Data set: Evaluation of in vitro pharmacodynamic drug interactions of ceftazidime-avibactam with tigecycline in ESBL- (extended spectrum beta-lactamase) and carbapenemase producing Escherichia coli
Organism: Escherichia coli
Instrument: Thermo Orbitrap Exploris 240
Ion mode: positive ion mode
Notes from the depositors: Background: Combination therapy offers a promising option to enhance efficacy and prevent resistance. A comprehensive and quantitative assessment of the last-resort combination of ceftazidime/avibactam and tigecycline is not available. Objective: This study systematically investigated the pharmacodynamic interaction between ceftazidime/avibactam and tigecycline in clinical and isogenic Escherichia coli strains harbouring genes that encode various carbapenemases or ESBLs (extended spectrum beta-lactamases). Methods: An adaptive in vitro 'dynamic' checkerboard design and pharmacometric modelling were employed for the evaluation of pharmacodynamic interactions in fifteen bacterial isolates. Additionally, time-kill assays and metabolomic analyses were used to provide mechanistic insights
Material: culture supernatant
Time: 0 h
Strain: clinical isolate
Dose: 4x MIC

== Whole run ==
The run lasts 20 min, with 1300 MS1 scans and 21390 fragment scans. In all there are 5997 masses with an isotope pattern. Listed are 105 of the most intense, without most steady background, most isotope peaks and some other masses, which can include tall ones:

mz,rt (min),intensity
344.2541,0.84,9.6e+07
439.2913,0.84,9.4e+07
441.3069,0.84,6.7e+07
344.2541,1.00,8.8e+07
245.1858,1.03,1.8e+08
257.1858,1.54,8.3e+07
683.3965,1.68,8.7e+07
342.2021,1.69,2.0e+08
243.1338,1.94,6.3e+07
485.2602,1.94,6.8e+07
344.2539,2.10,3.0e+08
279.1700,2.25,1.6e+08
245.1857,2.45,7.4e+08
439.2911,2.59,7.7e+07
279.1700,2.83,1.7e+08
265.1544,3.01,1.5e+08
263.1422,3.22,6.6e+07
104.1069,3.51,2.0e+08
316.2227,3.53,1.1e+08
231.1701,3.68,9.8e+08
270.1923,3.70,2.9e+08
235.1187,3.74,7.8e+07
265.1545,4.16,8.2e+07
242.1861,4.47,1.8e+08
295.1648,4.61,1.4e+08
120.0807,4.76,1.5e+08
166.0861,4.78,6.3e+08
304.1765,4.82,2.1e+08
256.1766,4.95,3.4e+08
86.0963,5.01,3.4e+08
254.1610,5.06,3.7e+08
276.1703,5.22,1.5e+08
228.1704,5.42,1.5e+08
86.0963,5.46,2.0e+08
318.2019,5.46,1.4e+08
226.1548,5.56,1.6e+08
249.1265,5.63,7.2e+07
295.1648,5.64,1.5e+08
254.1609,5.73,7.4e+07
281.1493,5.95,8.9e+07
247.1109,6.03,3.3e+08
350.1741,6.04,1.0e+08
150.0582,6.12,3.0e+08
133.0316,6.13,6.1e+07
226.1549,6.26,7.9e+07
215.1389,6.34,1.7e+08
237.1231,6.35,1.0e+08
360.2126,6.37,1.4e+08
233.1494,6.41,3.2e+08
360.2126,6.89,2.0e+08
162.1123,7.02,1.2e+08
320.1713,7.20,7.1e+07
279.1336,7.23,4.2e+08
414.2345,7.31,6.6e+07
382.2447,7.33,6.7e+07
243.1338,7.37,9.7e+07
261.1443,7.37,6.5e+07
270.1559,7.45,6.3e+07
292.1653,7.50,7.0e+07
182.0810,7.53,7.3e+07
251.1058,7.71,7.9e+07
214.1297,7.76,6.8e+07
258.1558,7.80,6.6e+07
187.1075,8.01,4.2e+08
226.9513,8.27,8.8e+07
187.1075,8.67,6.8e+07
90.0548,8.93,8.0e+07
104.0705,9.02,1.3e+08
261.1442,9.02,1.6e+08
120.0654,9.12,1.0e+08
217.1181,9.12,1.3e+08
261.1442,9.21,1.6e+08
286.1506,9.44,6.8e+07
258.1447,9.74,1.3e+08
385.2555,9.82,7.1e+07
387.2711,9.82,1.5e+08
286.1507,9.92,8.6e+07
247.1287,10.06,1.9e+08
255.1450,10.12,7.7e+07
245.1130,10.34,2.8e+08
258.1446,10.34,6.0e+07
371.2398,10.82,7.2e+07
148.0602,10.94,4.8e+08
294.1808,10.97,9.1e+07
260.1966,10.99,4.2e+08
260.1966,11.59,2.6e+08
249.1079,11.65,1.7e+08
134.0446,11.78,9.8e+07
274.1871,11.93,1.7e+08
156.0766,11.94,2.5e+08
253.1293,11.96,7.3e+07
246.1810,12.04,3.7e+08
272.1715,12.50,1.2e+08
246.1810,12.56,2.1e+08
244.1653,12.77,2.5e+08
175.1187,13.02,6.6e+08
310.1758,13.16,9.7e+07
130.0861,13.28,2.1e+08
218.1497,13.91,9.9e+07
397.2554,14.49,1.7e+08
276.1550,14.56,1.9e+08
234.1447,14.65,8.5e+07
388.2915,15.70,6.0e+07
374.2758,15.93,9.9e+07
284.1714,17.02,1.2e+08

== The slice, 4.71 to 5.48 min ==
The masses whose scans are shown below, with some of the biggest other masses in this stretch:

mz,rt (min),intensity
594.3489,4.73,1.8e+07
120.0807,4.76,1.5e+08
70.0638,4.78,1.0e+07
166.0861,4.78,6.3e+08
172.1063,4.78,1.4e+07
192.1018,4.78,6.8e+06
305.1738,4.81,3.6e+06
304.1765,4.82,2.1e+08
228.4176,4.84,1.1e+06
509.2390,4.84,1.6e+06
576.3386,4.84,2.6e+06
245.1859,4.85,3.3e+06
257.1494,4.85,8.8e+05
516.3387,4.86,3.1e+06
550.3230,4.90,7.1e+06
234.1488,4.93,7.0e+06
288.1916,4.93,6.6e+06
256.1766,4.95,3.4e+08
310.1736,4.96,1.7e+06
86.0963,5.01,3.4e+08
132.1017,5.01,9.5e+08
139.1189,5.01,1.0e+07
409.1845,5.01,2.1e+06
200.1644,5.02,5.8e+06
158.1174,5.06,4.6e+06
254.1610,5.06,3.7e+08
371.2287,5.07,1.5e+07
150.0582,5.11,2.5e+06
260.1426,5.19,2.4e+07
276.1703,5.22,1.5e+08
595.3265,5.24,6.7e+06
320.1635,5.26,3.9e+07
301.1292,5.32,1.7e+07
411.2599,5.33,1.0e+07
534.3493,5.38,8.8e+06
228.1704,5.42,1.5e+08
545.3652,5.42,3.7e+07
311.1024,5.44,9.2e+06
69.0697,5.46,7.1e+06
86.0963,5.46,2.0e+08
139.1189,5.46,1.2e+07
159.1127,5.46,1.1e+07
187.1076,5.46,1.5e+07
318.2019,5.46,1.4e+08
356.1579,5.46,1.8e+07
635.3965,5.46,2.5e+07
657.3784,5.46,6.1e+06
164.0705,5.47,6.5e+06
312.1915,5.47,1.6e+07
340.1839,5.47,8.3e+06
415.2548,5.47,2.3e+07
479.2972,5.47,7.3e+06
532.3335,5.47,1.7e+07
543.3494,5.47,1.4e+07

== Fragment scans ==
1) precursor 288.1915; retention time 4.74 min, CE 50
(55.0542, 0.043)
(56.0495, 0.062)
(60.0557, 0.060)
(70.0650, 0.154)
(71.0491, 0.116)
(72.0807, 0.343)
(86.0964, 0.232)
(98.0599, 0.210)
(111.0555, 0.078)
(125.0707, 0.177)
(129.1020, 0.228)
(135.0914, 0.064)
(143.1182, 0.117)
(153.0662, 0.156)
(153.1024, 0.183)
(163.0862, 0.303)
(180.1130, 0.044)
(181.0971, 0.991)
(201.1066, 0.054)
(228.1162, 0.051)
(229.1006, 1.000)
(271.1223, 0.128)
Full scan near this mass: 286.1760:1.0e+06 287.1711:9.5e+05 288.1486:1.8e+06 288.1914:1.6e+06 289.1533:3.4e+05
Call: The ion is C13H26N3O4+. This scan alone may not settle the call. Much of the strong signal is not assigned to this ion. The spectrum may be mixed.

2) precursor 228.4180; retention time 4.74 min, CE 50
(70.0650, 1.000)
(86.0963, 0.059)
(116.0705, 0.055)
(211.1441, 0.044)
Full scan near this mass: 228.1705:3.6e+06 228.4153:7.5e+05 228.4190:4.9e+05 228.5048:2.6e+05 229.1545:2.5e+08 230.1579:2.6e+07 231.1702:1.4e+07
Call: Not annotated. The spectrum may be mixed.

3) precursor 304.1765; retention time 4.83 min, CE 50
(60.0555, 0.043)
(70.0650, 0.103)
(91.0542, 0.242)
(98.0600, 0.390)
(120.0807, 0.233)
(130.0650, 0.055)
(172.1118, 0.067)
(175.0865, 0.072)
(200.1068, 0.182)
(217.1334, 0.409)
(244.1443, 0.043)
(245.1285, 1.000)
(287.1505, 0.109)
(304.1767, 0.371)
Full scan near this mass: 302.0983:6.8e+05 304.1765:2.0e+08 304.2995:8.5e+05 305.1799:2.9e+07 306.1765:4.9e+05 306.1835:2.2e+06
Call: Likely N=C(N)NCCCC1NC(=O)C(Cc2ccccc2)NC1=O or a close isomer (C15H21N5O2, [M+H]+). Estimated probability 0.77.
Fragment ions: 70.0650: C4H8N+ | 91.0542: C7H7+ | 98.0600: C5H8NO+ | 120.0807: C8H10N+ | 130.0650: C9H8N+ | 172.1118: C12H14N+ | 175.0865: C10H11N2O+ | 200.1068: C13H14NO+ | 217.1334: C13H17N2O+ loss of C2H5N3O | 244.1443: C14H18N3O+ loss of CH4N2O | 245.1285: C14H17N2O2+ loss of CH5N3 | 287.1505: C15H19N4O2+ loss of NH3 | 304.1767: C15H22N5O2+ (precursor)

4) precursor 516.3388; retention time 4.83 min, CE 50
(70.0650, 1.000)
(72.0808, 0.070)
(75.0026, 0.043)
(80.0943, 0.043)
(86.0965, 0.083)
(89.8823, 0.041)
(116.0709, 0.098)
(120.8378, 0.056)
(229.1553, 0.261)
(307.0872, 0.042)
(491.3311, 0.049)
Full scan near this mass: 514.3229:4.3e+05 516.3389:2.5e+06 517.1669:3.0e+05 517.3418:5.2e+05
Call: By mass alone: 116.0709 C5H10NO2+, 86.0965 C5H12N+, 72.0808 C4H10N+, 70.0650 C4H8N+.

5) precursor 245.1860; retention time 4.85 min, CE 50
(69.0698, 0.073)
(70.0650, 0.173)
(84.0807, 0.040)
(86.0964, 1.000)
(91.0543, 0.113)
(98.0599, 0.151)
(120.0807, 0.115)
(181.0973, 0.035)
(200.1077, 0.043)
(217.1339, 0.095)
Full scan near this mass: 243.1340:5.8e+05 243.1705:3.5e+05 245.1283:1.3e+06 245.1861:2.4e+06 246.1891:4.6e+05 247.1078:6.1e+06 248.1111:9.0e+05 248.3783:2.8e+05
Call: [M+H]+ of C12H24N2O3; a weak lead is H-Leu-Ile-OH, CCC(C)C(NC(=O)C(N)CC(C)C)C(=O)O or something close to it. Estimated probability 0.55.
Fragment ions: 69.0698: C5H9+ | 70.0650: C4H8N+ | 86.0964: C5H12N+ | 91.0543: C7H7+ | 98.0599: C5H8NO+ | 120.0807: C8H10N+

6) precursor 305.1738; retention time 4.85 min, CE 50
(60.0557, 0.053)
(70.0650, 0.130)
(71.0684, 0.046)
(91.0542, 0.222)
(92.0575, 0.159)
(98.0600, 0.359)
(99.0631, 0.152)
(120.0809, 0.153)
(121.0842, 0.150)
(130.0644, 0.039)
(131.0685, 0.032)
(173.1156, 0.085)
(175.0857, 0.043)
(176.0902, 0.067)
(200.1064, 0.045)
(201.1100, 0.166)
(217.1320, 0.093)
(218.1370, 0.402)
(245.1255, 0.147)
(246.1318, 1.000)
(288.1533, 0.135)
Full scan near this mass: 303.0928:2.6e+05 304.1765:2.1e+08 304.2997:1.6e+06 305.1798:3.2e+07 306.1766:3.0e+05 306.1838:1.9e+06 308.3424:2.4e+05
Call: By mass alone: 120.0809 C8H10N+, 98.0600 C5H8NO+, 91.0542 C7H7+, 70.0650 C4H8N+. The spectrum may be mixed.

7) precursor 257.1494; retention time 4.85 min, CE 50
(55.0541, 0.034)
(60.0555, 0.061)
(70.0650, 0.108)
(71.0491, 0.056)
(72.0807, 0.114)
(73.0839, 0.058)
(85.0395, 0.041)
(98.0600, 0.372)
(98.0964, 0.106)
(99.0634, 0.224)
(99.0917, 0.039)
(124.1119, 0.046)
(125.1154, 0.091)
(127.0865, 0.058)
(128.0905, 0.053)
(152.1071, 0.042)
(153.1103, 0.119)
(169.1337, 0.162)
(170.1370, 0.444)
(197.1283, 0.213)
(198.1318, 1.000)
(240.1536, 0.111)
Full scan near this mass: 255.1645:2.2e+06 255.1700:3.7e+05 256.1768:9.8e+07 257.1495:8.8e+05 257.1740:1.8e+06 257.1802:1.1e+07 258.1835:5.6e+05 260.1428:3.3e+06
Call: The ion is C12H21N2O4+. This scan alone may not settle the call. Much of the strong signal is not assigned to this ion. The spectrum may be mixed.

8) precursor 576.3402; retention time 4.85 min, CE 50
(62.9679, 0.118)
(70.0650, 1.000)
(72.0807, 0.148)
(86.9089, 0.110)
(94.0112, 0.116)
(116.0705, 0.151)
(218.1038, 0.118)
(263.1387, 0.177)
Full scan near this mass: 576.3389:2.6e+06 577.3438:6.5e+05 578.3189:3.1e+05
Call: Ion formula probably C29H46N5O7+. Estimated probability 0.80.
Fragment ions: 70.0650: C4H8N+ | 72.0807: C4H10N+ | 116.0705: C5H10NO2+ | 218.1038: C10H12N5O+ | 263.1387: C14H19N2O3+

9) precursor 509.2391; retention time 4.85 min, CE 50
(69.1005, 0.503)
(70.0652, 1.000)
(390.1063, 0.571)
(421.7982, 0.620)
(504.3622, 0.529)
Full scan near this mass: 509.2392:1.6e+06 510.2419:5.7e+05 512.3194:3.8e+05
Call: Ion formula probably C27H33N4O6+. This ion alone may not settle the call. Much of the strong signal is not assigned to this ion.

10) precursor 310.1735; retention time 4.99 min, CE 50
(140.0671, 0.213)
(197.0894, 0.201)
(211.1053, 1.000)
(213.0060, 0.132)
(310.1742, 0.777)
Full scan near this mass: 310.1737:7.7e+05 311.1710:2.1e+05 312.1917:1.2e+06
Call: The ion is C13H25N3NaO4+. Estimated probability 0.98.
Fragment ions: 197.0894: C7H14N2NaO3+ | 211.1053: C8H16N2NaO3+ loss of C5H9NO | 310.1742: C13H25N3NaO4+ (precursor)

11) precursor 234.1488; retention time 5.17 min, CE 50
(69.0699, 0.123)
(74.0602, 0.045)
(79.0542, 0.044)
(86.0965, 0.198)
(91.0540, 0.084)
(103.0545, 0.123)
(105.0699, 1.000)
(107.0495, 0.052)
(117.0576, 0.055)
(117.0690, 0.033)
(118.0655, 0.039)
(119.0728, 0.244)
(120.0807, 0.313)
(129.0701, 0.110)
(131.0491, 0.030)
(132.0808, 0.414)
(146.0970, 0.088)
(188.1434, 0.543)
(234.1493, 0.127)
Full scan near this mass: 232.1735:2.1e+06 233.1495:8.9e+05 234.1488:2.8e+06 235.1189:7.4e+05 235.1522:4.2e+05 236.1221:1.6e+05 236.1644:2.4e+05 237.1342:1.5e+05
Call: The ion is C14H20NO2+. Estimated probability 1.00.
Fragment ions: 69.0699: C5H9+ | 74.0602: C3H8NO+ | 79.0542: C6H7+ | 86.0965: C5H12N+ | 91.0540: C7H7+ | 103.0545: C8H7+ | 105.0699: C8H9+ | 107.0495: C7H7O+ | 119.0728: C8H9N+• | 120.0807: C8H10N+ | 129.0701: C10H9+ | 132.0808: C9H10N+ | 146.0970: C10H12N+ loss of C4H8O2 | 188.1434: C13H18N+ loss of CH2O2 | 234.1493: C14H20NO2+ (precursor)

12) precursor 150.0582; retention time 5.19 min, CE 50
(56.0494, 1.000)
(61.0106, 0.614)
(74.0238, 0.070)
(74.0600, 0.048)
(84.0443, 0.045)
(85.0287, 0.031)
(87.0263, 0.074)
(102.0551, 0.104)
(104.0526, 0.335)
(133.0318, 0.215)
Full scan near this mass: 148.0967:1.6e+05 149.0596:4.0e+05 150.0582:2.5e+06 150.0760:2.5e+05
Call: Neutral formula C5H11NO2S ([M+H]+); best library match Methionine, SMILES CSCCC(N)C(=O)O. Regioisomers cannot be ruled out by MS2.
Fragment ions: 56.0494: C3H6N+ loss of C2H6O2S | 61.0106: C2H5S+ loss of C3H7NO2 | 74.0238: C2H4NO2+ loss of C3H8S | 74.0600: C3H8NO+ loss of C2H4OS | 84.0443: C4H6NO+ | 85.0287: C4H5O2+ | 87.0263: C4H7S+ loss of CH5NO2 | 102.0551: C4H8NO2+ loss of CH4S | 104.0526: C4H10NS+ loss of CH2O2 | 133.0318: C5H9O2S+ loss of NH3

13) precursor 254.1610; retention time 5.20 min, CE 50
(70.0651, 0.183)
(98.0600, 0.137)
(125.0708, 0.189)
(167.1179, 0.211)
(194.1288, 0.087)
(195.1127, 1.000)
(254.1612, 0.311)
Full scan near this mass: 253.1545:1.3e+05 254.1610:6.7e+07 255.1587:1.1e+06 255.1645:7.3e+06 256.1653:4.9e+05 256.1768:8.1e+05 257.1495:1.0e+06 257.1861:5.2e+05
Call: The ion is C11H20N5O2+. Estimated probability 1.00.
Fragment ions: 70.0651: C4H8N+ | 98.0600: C5H8NO+ | 125.0708: C6H9N2O+ | 167.1179: C9H15N2O+ loss of C2H5N3O | 194.1288: C10H16N3O+ loss of CH4N2O | 195.1127: C10H15N2O2+ loss of CH5N3 | 254.1612: C11H20N5O2+ (precursor)

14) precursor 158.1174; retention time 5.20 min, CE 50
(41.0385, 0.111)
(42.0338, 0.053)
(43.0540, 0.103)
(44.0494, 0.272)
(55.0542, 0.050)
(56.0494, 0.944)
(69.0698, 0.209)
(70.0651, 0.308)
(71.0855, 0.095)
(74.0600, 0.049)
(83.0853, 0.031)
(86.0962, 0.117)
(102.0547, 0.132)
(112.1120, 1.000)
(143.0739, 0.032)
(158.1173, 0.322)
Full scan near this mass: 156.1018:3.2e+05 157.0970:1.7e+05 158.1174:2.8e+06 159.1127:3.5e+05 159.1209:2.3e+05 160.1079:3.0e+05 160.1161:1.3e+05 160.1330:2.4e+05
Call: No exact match. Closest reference: tert-leucine, CC(C)(C)C(N)C(=O)O ([M+H]+ 132.1019), shifted by +26.0157 (+C2H2). So [M+H]+ of C8H15NO2. Most simply C2H2 more (two carbons and a double bond), position undetermined. The link is tentative.
Fragment ions: 41.0385: C3H5+ | 42.0338: C2H4N+ | 44.0494: C2H6N+ | 56.0494: C3H6N+ | 69.0698: C5H9+ loss of C3H7NO2 | 70.0651: C4H8N+ loss of C4H8O2 | 86.0962: C5H12N+ loss of C3H4O2 | 112.1120: C7H14N+ loss of CH2O2 | 158.1173: C8H16NO2+ (precursor)

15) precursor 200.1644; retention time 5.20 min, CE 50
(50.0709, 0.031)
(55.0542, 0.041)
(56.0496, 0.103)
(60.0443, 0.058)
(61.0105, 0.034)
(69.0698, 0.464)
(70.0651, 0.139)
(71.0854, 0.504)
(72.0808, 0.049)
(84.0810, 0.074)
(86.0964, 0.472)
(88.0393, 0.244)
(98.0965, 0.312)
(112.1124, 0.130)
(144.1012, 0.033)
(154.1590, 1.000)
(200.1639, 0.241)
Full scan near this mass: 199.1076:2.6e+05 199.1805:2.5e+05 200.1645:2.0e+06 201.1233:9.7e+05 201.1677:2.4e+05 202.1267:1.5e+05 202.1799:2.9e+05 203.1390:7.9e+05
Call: C11H22NO2+; most likely C11H21NO2 as [M+H]+. No structure assigned. Estimated probability 0.75.
Fragment ions: 55.0542: C4H7+ | 56.0496: C3H6N+ | 60.0443: C2H6NO+ | 69.0698: C5H9+ | 70.0651: C4H8N+ | 71.0854: C5H11+ | 72.0808: C4H10N+ | 84.0810: C5H10N+ | 86.0964: C5H12N+ | 88.0393: C3H6NO2+ | 98.0965: C6H12N+ | 112.1124: C7H14N+ loss of C4H8O2 | 154.1590: C10H20N+ loss of CH2O2 | 200.1639: C11H22NO2+ (precursor)

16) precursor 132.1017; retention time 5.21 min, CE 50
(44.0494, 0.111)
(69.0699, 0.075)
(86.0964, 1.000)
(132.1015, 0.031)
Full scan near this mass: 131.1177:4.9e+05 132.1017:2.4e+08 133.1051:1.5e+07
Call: Tentative: Leucine (C6H13NO2, [M+H]+), CC(C)CC(N)C(=O)O, or a close isomer. The spectrum does not separate it from Norleucine (CCCCC(N)C(=O)O).
Fragment ions: 44.0494: C2H6N+ loss of C4H8O2 | 69.0699: C5H9+ loss of CH5NO2 | 86.0964: C5H12N+ loss of CH2O2 | 132.1015: C6H14NO2+ (precursor)

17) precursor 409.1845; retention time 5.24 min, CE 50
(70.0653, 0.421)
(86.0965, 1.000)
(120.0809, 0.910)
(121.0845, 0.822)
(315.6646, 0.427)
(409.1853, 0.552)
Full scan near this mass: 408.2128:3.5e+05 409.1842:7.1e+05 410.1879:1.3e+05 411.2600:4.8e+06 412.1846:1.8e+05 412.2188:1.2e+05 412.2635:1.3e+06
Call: C17H30KN4O5+; most likely C17H30N4O5 as [M+K]+. No structure assigned. This ion alone may not settle the call. Estimated probability 0.91.
Fragment ions: 70.0653: C4H8N+ | 86.0965: C5H12N+ | 120.0809: C8H10N+ | 409.1853: C17H30KN4O5+ (precursor)

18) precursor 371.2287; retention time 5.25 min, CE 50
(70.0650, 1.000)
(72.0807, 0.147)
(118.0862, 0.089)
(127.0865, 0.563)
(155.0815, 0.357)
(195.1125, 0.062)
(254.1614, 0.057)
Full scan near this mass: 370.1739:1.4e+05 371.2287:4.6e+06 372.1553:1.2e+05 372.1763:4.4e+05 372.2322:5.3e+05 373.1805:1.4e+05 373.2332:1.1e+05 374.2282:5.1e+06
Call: Elutes with scan 17, and the two masses fit one molecule, C17H30N4O5, as [M+K]+ there and [M+H]+ here. That would make the ion C17H31N4O5+.
Fragment ions: 70.0650: C4H8N+ | 72.0807: C4H10N+ | 118.0862: C5H12NO2+ | 127.0865: C6H11N2O+ | 155.0815: C7H11N2O2+ | 195.1125: C10H15N2O2+
Candidates for C17H30N4O5 [M+H]+, with the chance of each: CC(C)C(NC(=O)C(NC(=O)C1CCCN1C(=O)CN)C(C)C)C(=O)O (in silico), p=22% | none of these, p=78%

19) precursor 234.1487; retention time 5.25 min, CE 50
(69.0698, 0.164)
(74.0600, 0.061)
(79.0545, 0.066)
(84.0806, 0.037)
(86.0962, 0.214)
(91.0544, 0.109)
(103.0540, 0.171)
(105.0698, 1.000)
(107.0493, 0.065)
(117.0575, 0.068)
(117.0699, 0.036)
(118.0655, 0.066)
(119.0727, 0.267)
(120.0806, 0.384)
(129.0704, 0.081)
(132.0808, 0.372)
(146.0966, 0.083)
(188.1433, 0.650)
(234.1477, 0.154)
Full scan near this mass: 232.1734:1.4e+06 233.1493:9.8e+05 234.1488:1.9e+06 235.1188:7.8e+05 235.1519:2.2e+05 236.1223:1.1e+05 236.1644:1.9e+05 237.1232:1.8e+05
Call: The ion is C14H20NO2+. Estimated probability 1.00.
Fragment ions: 69.0698: C5H9+ | 74.0600: C3H8NO+ | 79.0545: C6H7+ | 86.0962: C5H12N+ | 91.0544: C7H7+ | 103.0540: C8H7+ | 105.0698: C8H9+ | 107.0493: C7H7O+ | 118.0655: C8H8N+ | 119.0727: C8H9N+• | 120.0806: C8H10N+ | 129.0704: C10H9+ | 132.0808: C9H10N+ | 146.0966: C10H12N+ loss of C4H8O2 | 188.1433: C13H18N+ loss of CH2O2 | 234.1477: C14H20NO2+ (precursor)

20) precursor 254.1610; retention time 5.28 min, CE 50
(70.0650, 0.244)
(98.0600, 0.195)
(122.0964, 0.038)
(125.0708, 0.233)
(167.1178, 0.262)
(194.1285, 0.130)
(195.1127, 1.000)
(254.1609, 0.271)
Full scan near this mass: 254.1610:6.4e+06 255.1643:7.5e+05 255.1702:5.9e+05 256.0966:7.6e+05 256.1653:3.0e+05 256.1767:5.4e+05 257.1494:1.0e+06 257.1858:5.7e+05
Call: [M+H]+ of C11H19N5O2; a weak lead is Verpacamide A, NC(N)=NCCCC1NC(=O)C2CCCN2C1=O or something close to it. Estimated probability 0.59.
Fragment ions: 70.0650: C4H8N+ | 98.0600: C5H8NO+ | 125.0708: C6H9N2O+ | 167.1178: C9H15N2O+ loss of C2H5N3O | 194.1285: C10H16N3O+ loss of CH4N2O | 195.1127: C10H15N2O2+ loss of CH5N3 | 254.1609: C11H20N5O2+ (precursor)

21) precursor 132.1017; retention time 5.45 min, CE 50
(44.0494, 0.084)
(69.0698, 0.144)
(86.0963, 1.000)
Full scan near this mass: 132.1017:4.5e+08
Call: Likely Leucine, CC(C)CC(N)C(=O)O or a close isomer (C6H13NO2, [M+H]+). Estimated probability 0.79.
Fragment ions: 44.0494: C2H6N+ loss of C4H8O2 | 69.0698: C5H9+ loss of CH5NO2 | 86.0963: C5H12N+ loss of CH2O2
Candidates for C6H13NO2 [M+H]+, with the chance of each: Leucine, CC(C)CC(N)C(=O)O, p=41% | none of these, p=59%

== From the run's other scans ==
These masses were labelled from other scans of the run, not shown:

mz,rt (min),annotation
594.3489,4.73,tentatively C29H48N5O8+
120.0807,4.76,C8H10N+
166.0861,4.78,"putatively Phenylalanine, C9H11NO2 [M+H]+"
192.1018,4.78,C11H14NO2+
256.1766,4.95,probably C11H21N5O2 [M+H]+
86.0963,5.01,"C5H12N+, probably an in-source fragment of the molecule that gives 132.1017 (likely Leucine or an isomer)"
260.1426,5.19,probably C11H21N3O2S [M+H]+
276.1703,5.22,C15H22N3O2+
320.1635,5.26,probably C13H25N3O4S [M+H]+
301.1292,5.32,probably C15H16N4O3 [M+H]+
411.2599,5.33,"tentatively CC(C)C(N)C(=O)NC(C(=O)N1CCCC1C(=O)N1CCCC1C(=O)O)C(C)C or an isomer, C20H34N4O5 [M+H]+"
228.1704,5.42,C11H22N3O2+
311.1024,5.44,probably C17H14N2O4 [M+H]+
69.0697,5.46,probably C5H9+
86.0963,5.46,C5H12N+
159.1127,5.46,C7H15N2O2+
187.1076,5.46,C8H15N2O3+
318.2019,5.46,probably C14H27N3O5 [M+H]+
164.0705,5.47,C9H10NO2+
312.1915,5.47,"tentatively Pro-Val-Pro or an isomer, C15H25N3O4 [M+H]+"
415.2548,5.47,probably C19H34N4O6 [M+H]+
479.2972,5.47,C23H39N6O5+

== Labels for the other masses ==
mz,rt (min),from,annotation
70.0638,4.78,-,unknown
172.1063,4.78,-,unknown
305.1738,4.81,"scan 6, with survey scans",probably an isotope peak of 304.1765
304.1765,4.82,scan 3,"likely N=C(N)NCCCC1NC(=O)C(Cc2ccccc2)NC1=O or an isomer, C15H21N5O2 [M+H]+"
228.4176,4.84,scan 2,unknown
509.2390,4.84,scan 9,tentatively C27H33N4O6+ (the spectrum may be mixed)
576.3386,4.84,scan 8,tentatively C29H46N5O7+
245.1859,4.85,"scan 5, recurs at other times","tentatively H-Leu-Ile-OH or an isomer, C12H24N2O3 [M+H]+ (perhaps background, or a peak's tail)"
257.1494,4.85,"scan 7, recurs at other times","probably C12H21N2O4+ (the spectrum may be mixed) (perhaps background, or a peak's tail)"
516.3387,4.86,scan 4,unknown
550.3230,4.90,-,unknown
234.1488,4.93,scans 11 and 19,C14H20NO2+
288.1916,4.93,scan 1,probably C13H26N3O4+ (the spectrum may be mixed)
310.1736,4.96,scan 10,C13H25N3NaO4+
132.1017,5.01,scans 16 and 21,"likely Leucine or an isomer, C6H13NO2 [M+H]+"
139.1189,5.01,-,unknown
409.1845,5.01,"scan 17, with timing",probably [M+K]+ of the molecule that gives 371.2287 (C17H30N4O5)
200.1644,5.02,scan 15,probably C11H21NO2 [M+H]+
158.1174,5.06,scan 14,probably C8H15NO2 [M+H]+
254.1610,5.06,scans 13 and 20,"tentatively Verpacamide A or an isomer, C11H19N5O2 [M+H]+"
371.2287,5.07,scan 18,probably C17H30N4O5 [M+H]+
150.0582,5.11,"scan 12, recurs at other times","putatively Methionine, C5H11NO2S [M+H]+ (perhaps background, or a peak's tail)"
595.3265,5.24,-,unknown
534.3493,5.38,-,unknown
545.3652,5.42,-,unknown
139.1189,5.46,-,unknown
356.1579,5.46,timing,probably [M+K]+ of the molecule that gives 318.2019 (C14H27N3O5)
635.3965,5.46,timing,probably [2M+H]+ of the molecule that gives 318.2019 (C14H27N3O5)
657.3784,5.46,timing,probably [2M+Na]+ of the molecule that gives 318.2019 (C14H27N3O5)
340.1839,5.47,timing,probably [M+Na]+ of the molecule that gives 318.2019 (C14H27N3O5)
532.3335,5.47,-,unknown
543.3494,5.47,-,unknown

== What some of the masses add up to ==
- At 5.01 min, 2 masses probably come from one molecule, likely Leucine or an isomer (C6H13NO2): 132.1017 [M+H]+ and 86.0963 fragment.
- At 5.07 min, 2 masses probably come from one molecule, C17H30N4O5: 371.2287 [M+H]+ and 409.1845 [M+K]+.
- At 5.46 min, 5 masses probably come from one molecule, C14H27N3O5: 318.2019 [M+H]+, 340.1839 [M+Na]+, 356.1579 [M+K]+, 635.3965 [2M+H]+ and 657.3784 [2M+Na]+.